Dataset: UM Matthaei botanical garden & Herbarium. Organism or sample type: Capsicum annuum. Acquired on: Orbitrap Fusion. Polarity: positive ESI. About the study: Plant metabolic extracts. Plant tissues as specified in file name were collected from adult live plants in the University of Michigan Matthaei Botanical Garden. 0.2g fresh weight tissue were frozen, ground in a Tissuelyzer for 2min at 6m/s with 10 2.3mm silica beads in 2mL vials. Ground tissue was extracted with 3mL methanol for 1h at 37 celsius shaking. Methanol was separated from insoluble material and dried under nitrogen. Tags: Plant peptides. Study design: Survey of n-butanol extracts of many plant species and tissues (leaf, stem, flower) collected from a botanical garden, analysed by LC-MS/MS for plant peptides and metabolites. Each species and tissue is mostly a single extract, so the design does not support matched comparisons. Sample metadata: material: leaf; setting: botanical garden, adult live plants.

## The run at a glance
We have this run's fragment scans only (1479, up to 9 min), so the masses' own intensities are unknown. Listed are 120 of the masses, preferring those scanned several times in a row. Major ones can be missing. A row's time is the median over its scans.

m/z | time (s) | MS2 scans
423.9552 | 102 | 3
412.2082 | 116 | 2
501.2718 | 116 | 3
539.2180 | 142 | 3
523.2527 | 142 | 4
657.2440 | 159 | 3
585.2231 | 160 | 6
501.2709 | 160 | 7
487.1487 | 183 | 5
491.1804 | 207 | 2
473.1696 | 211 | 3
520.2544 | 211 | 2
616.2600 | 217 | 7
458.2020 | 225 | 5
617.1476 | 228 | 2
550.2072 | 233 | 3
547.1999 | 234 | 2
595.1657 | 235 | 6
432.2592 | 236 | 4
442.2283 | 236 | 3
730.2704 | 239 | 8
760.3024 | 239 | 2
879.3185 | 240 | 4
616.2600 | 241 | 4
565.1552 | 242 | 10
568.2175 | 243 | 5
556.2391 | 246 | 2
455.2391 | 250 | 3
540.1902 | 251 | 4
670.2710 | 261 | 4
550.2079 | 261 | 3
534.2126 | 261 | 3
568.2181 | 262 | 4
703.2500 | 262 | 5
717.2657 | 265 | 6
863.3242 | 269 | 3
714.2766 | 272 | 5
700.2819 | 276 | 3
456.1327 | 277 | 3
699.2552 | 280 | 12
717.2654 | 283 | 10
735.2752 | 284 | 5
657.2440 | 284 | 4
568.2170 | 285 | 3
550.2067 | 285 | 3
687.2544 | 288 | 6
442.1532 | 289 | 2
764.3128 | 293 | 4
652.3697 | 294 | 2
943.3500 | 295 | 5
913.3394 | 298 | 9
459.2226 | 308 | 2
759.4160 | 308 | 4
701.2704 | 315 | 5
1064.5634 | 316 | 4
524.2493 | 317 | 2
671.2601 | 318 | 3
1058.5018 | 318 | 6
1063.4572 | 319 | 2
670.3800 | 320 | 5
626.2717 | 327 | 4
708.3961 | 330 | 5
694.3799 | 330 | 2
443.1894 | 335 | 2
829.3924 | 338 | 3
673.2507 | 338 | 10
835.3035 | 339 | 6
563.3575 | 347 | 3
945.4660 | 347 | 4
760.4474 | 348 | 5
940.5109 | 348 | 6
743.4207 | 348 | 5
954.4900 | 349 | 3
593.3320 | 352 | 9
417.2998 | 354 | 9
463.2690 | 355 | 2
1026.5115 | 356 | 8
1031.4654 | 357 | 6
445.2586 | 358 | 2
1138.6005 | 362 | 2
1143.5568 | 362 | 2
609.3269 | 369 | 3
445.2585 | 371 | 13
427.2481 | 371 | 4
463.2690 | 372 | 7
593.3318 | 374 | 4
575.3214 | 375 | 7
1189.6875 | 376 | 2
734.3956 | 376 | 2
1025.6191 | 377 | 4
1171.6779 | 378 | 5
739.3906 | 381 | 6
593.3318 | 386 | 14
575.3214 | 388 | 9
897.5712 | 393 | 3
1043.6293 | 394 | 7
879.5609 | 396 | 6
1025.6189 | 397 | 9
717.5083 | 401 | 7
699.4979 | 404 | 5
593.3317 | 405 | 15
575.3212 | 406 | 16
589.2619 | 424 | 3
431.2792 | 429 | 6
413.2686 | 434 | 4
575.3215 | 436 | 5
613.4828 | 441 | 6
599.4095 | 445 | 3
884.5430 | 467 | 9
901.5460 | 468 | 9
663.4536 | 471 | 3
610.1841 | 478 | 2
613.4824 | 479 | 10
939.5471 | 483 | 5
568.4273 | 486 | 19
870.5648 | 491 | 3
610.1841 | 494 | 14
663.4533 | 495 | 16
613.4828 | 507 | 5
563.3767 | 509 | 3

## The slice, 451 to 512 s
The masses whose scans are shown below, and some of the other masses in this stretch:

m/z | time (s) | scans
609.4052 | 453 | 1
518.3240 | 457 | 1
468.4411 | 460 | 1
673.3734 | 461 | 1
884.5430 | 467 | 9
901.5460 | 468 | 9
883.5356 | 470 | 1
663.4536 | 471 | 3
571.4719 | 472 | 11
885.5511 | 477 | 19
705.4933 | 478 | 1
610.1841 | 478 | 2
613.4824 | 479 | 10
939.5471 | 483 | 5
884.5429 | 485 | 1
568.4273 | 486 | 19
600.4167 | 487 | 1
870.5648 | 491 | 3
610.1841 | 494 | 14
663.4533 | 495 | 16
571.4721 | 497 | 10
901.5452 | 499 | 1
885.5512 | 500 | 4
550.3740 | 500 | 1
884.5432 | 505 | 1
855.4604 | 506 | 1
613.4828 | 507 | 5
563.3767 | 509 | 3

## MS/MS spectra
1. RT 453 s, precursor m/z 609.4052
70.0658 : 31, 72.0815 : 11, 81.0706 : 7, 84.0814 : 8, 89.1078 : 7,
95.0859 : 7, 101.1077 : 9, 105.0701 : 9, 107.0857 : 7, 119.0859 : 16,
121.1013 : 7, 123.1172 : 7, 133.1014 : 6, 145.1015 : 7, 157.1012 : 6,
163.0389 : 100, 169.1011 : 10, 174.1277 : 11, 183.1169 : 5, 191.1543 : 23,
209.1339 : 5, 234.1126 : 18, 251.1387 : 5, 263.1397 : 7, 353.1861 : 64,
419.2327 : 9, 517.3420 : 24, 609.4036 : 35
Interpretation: Low-mass fragments fit 174.1277 C12H16N+, 169.1011 C13H13+, 157.1012 C12H13+, 145.1015 C11H13+, 133.1014 C10H13+, 123.1172 C9H15+, 121.1013 C9H13+, 119.0859 C9H11+, 107.0857 C8H11+, 105.0701 C8H9+, 101.1077 C5H13N2+, 95.0859 C7H11+, 89.1078 C4H13N2+.

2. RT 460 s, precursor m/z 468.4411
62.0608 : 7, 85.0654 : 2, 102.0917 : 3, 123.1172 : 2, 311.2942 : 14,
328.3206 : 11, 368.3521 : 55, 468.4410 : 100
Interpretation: Likely CCCCCCCCCCCCCCCCCC(=O)OCCN1C(C)(C)CC(O)CC1(C)C or a close isomer (C29H57NO3, [M+H]+).
Fragment ions:
62.0608: C2H8NO+
85.0654: C5H9O+
102.0917: C5H12NO+
123.1172: C9H15+
311.2942: C20H39O2+ (loss of C9H19NO)
328.3206: C20H42NO2+ (loss of C9H16O)
368.3521: C23H46NO2+ (loss of C6H12O)
468.4410: C29H58NO3+ (precursor)

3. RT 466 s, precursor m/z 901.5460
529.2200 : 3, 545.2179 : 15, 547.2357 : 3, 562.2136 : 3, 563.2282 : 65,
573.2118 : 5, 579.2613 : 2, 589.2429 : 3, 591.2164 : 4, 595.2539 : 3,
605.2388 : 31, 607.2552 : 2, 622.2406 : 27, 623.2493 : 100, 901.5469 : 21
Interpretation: [M+H]+ of C55H72N4O7; a weak lead is C=CC1=C(C)C2=NC1=CC1=NC(=C(CC)C1=CO)C=c1[nH]c3c(c1C)C(=O)C(O)(C(=O)OC)C=3C1=NC(=C2)C(C)C1CCC(=O)OCC=C(C)CCCC(C)CCCC(C)CCCC(C)C or something close to it.
Fragment ions:
545.2179: C33H29N4O4+
563.2282: C33H31N4O5+
605.2388: C35H33N4O6+
623.2493: C35H35N4O7+
901.5469: C55H73N4O7+ (precursor)

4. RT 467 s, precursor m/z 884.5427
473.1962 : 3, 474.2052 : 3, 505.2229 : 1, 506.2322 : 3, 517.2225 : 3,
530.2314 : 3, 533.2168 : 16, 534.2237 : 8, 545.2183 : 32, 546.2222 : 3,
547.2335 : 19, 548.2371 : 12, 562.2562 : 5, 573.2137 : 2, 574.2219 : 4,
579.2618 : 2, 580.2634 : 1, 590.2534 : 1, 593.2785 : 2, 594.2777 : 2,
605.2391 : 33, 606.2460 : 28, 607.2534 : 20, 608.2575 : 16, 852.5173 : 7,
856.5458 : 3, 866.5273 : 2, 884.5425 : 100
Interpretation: Best ion formula, uncertain: C55H71N4O6+. The selected precursor is its M+1 isotope peak.

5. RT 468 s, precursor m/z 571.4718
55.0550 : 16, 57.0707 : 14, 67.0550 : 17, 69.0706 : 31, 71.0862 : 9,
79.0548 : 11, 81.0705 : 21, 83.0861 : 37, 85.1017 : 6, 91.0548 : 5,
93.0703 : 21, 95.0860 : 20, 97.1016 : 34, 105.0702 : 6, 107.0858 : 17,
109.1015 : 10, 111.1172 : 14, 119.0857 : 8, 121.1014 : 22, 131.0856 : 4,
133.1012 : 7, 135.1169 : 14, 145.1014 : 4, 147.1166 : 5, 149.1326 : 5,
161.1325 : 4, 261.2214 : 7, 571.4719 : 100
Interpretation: Best ion formula, uncertain: C37H63O4+.
Fragment ions:
55.0550: C4H7+
57.0707: C4H9+
67.0550: C5H7+
69.0706: C5H9+
71.0862: C5H11+
79.0548: C6H7+
81.0705: C6H9+
83.0861: C6H11+
85.1017: C6H13+
91.0548: C7H7+
93.0703: C7H9+
95.0860: C7H11+
97.1016: C7H13+
105.0702: C8H9+
107.0858: C8H11+
109.1015: C8H13+
111.1172: C8H15+
119.0857: C9H11+
121.1014: C9H13+
131.0856: C10H11+
133.1012: C10H13+
135.1169: C10H15+
145.1014: C11H13+
147.1166: C11H15+
149.1326: C11H17+
161.1325: C12H17+
261.2214: C18H29O+
571.4719: C37H63O4+ (precursor)

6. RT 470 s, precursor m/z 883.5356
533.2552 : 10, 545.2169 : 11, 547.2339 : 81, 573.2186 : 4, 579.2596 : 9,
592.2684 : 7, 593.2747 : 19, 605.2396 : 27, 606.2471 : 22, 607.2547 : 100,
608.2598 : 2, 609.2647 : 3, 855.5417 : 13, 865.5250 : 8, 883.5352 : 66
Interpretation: Elutes with scan 3, and together they fit one molecule, C55H72N4O7, as [M+H]+ there and [M+H-H2O]+ here. That would make the ion C55H71N4O6+.
Candidates for C55H70N4O6 [M+H]+, with the chance of each:
C=CC1=C(C)C2=NC1=CC1=NC(=C(CC)C1=CO)C=C1N=C3C(=C1C)C(=O)C(C(=O)OC)C3=C1NC(=C2)C(C)C1CCC(=O)OCC=C(C)CCCC(C)CCCC1(C)CCC1C(C)C (8%)
C=Cc1c(C)c2cc3nc(c4c5[nH]c(cc6nc(cc1[nH]2)C(C=O)=C6CC)c(C)c5C(=O)C4C(=O)OC)C(CCC(=O)OCC=C(C)CCCC(C)CCCC(C)CCC=C(C)C)C3C (in silico) (3%)
C=CC1=C(C)C2=NC1=CC1=NC(=CC3=NC4=C(C5=NC(=C2)C(C)C5CCC(=O)OCC=C(C)CCCC(C)CCCC(C)CCC=C(C)C)C(O)(C(=O)OC)C(=O)C4=C3C)C(CC)=C1C (in silico) (3%)
not listed (86%)
Fragment ions:
533.2552: C33H33N4O3+
547.2339: C33H31N4O4+
579.2596: C34H35N4O5+
593.2747: C35H37N4O5+
605.2396: C35H33N4O6+
606.2471: C35H34N4O6+•
607.2547: C35H35N4O6+
855.5417: C54H71N4O5+ (loss of CO)
865.5250: C55H69N4O5+ (loss of H2O)
883.5352: C55H71N4O6+ (precursor)

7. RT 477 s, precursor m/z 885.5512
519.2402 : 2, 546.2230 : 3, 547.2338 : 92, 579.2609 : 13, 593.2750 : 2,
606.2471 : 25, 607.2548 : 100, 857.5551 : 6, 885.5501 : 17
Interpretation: [M+H]+ of C55H72N4O6; a weak lead is Pheophytin-b, C=Cc1c(C)c2cc3nc(c4c5[nH]c(cc6nc(cc1[nH]2)C(C=O)=C6CC)c(C)c5C(=O)C4C(=O)OC)C(CCC(=O)OCC=C(C)CCCC(C)CCCC(C)CCCC(C)C)C3C or something close to it.
Fragment ions:
547.2338: C33H31N4O4+
579.2609: C34H35N4O5+
606.2471: C35H34N4O6+•
607.2548: C35H35N4O6+
885.5501: C55H73N4O6+ (precursor)

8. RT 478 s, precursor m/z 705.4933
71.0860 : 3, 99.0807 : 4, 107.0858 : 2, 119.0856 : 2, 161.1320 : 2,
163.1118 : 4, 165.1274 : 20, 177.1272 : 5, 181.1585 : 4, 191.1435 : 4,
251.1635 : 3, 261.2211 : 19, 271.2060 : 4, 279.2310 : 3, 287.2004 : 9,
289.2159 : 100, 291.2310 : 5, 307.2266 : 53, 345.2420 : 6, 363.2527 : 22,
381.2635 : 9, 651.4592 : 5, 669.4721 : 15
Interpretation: Neutral losses: 2 H2O to 669.4721. Low-mass fragments fit 165.1274 C11H17O+.

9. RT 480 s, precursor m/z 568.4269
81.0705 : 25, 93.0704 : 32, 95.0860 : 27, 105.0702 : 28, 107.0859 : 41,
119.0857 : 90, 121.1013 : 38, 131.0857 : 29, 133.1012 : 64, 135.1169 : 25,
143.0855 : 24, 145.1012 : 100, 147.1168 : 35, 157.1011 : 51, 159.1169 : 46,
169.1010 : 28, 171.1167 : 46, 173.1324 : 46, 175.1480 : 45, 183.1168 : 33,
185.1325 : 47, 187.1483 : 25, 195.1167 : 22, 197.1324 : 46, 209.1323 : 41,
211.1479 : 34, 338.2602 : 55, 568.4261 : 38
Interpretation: Tentative formulas, best first: C38H54N3O+ 0.16. Low-mass fragments fit 173.1324 C13H17+, 171.1167 C13H15+, 169.1010 C13H13+, 159.1169 C12H15+, 157.1011 C12H13+, 147.1168 C11H15+, 145.1012 C11H13+, 143.0855 C11H11+, 135.1169 C10H15+, 133.1012 C10H13+, 131.0857 C10H11+, 121.1013 C9H13+, 119.0857 C9H11+, 107.0859 C8H11+, 105.0702 C8H9+, 95.0860 C7H11+, 93.0704 C7H9+.

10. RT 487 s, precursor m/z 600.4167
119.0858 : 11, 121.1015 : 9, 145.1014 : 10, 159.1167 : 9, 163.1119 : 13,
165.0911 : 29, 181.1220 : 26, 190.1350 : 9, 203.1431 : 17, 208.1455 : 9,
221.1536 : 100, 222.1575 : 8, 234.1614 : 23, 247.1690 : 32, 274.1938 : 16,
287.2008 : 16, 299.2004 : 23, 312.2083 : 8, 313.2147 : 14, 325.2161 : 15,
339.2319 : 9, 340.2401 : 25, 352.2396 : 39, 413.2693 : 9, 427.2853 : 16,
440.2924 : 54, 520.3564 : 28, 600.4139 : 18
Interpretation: Low-mass fragments fit 165.0911 C10H13O2+, 163.1119 C11H15O+, 159.1167 C12H15+, 145.1014 C11H13+, 121.1015 C9H13+, 119.0858 C9H11+.

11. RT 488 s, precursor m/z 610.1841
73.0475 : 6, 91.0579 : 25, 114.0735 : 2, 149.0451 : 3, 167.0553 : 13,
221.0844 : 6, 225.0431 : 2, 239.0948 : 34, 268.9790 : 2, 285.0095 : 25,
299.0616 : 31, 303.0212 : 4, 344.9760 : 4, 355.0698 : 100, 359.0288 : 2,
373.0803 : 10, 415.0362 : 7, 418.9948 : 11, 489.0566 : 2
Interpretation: Reads as siloxane background ion.

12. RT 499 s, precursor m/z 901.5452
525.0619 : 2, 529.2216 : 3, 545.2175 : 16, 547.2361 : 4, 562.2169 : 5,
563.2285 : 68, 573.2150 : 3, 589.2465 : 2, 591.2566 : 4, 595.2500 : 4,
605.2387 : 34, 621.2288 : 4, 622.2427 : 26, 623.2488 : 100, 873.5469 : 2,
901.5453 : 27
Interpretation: [M+H]+ of C55H72N4O7; a weak lead is C=CC1=C(C)C2=NC1=CC1=NC(=C(CC)C1=CO)C=c1[nH]c3c(c1C)C(=O)C(O)(C(=O)OC)C=3C1=NC(=C2)C(C)C1CCC(=O)OCC=C(C)CCCC(C)CCCC(C)CCCC(C)C or something close to it.
Fragment ions:
545.2175: C33H29N4O4+
563.2285: C33H31N4O5+
605.2387: C35H33N4O6+
622.2427: C35H34N4O7+•
623.2488: C35H35N4O7+
901.5453: C55H73N4O7+ (precursor)

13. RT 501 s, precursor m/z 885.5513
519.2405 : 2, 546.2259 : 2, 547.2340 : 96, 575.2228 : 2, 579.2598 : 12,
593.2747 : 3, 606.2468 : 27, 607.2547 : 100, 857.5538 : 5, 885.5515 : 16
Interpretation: [M+H]+ of C55H72N4O6; a weak lead is Pheophytin-b, C=Cc1c(C)c2cc3nc(c4c5[nH]c(cc6nc(cc1[nH]2)C(C=O)=C6CC)c(C)c5C(=O)C4C(=O)OC)C(CCC(=O)OCC=C(C)CCCC(C)CCCC(C)CCCC(C)C)C3C or something close to it.
Fragment ions:
547.2340: C33H31N4O4+
579.2598: C34H35N4O5+
606.2468: C35H34N4O6+•
607.2547: C35H35N4O6+
885.5515: C55H73N4O6+ (precursor)

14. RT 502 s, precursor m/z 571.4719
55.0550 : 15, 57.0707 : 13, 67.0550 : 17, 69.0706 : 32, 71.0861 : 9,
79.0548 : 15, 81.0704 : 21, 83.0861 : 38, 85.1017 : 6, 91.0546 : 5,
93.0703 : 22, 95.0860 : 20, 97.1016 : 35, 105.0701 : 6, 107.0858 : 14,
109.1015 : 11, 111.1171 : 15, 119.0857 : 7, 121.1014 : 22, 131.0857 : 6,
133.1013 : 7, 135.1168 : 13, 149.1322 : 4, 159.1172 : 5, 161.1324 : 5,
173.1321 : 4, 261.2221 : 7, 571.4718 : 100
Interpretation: Best ion formula, uncertain: C37H63O4+.
Fragment ions:
55.0550: C4H7+
57.0707: C4H9+
67.0550: C5H7+
69.0706: C5H9+
71.0861: C5H11+
79.0548: C6H7+
81.0704: C6H9+
83.0861: C6H11+
85.1017: C6H13+
91.0546: C7H7+
93.0703: C7H9+
95.0860: C7H11+
97.1016: C7H13+
105.0701: C8H9+
107.0858: C8H11+
109.1015: C8H13+
111.1171: C8H15+
119.0857: C9H11+
121.1014: C9H13+
131.0857: C10H11+
133.1013: C10H13+
135.1168: C10H15+
149.1322: C11H17+
159.1172: C12H15+
161.1324: C12H17+
173.1321: C13H17+
261.2221: C18H29O+
571.4718: C37H63O4+ (precursor)

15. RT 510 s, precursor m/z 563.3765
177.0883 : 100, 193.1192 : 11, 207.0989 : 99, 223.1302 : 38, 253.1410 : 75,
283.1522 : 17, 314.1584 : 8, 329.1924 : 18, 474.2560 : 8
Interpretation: Not annotated.

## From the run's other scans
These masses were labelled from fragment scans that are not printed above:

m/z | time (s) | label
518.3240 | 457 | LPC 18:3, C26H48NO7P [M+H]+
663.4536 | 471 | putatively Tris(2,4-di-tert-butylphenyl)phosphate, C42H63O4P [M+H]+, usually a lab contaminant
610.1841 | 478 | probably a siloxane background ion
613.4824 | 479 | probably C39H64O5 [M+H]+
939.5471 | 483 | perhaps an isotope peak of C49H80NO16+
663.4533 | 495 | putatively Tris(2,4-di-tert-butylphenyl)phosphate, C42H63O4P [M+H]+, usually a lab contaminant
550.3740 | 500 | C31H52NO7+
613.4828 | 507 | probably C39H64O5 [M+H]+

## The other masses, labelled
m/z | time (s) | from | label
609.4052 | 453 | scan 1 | unassigned
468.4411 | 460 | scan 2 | likely CCCCCCCCCCCCCCCCCC(=O)OCCN1C(C)(C)CC(O)CC1(C)C or an isomer, C29H57NO3 [M+H]+, usually a lab contaminant
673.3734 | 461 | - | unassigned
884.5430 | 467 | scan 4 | perhaps an isotope peak of C55H71N4O6+
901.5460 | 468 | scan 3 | tentatively C=CC1=C(C)C2=NC1=CC1=NC(=C(CC)C1=CO)C=c1[nH]c3c(c1C)C(=O)C(O)(C(=O)OC)C=3C1=NC(=C2)C(C)C1CCC(=O)OCC=C(C)CCCC(C)CCCC(C)CCCC(C)C or an isomer, C55H72N4O7 [M+H]+
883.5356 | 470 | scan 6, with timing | probably [M+H-H2O]+ of the molecule that gives 901.5460 (C55H72N4O7)
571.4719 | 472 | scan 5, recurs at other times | tentatively C37H63O4+ (perhaps background, or a peak's tail)
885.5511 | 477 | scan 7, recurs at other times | tentatively Pheophytin-b or an isomer, C55H72N4O6 [M+H]+ (perhaps background, or a peak's tail)
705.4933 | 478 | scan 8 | unassigned
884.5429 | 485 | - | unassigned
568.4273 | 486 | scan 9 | unassigned
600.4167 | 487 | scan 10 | unassigned
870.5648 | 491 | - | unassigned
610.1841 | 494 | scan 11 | probably a siloxane background ion
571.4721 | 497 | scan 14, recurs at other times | tentatively C37H63O4+ (perhaps background, or a peak's tail)
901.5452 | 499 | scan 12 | tentatively C=CC1=C(C)C2=NC1=CC1=NC(=C(CC)C1=CO)C=c1[nH]c3c(c1C)C(=O)C(O)(C(=O)OC)C=3C1=NC(=C2)C(C)C1CCC(=O)OCC=C(C)CCCC(C)CCCC(C)CCCC(C)C or an isomer, C55H72N4O7 [M+H]+
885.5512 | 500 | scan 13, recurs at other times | tentatively Pheophytin-b or an isomer, C55H72N4O6 [M+H]+ (perhaps background, or a peak's tail)
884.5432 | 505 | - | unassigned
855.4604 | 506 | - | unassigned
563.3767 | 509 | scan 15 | unassigned

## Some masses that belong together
- At 468 s, 2 masses probably come from one molecule, tentatively C=CC1=C(C)C2=NC1=CC1=NC(=C(CC)C1=CO)C=c1[nH]c3c(c1C)C(=O)C(O)(C(=O)OC)C=3C1=NC(=C2)C(C)C1CCC(=O)OCC=C(C)CCCC(C)CCCC(C)CCCC(C)C or an isomer (C55H72N4O7): 901.5460 [M+H]+ and 883.5356 [M+H-H2O]+.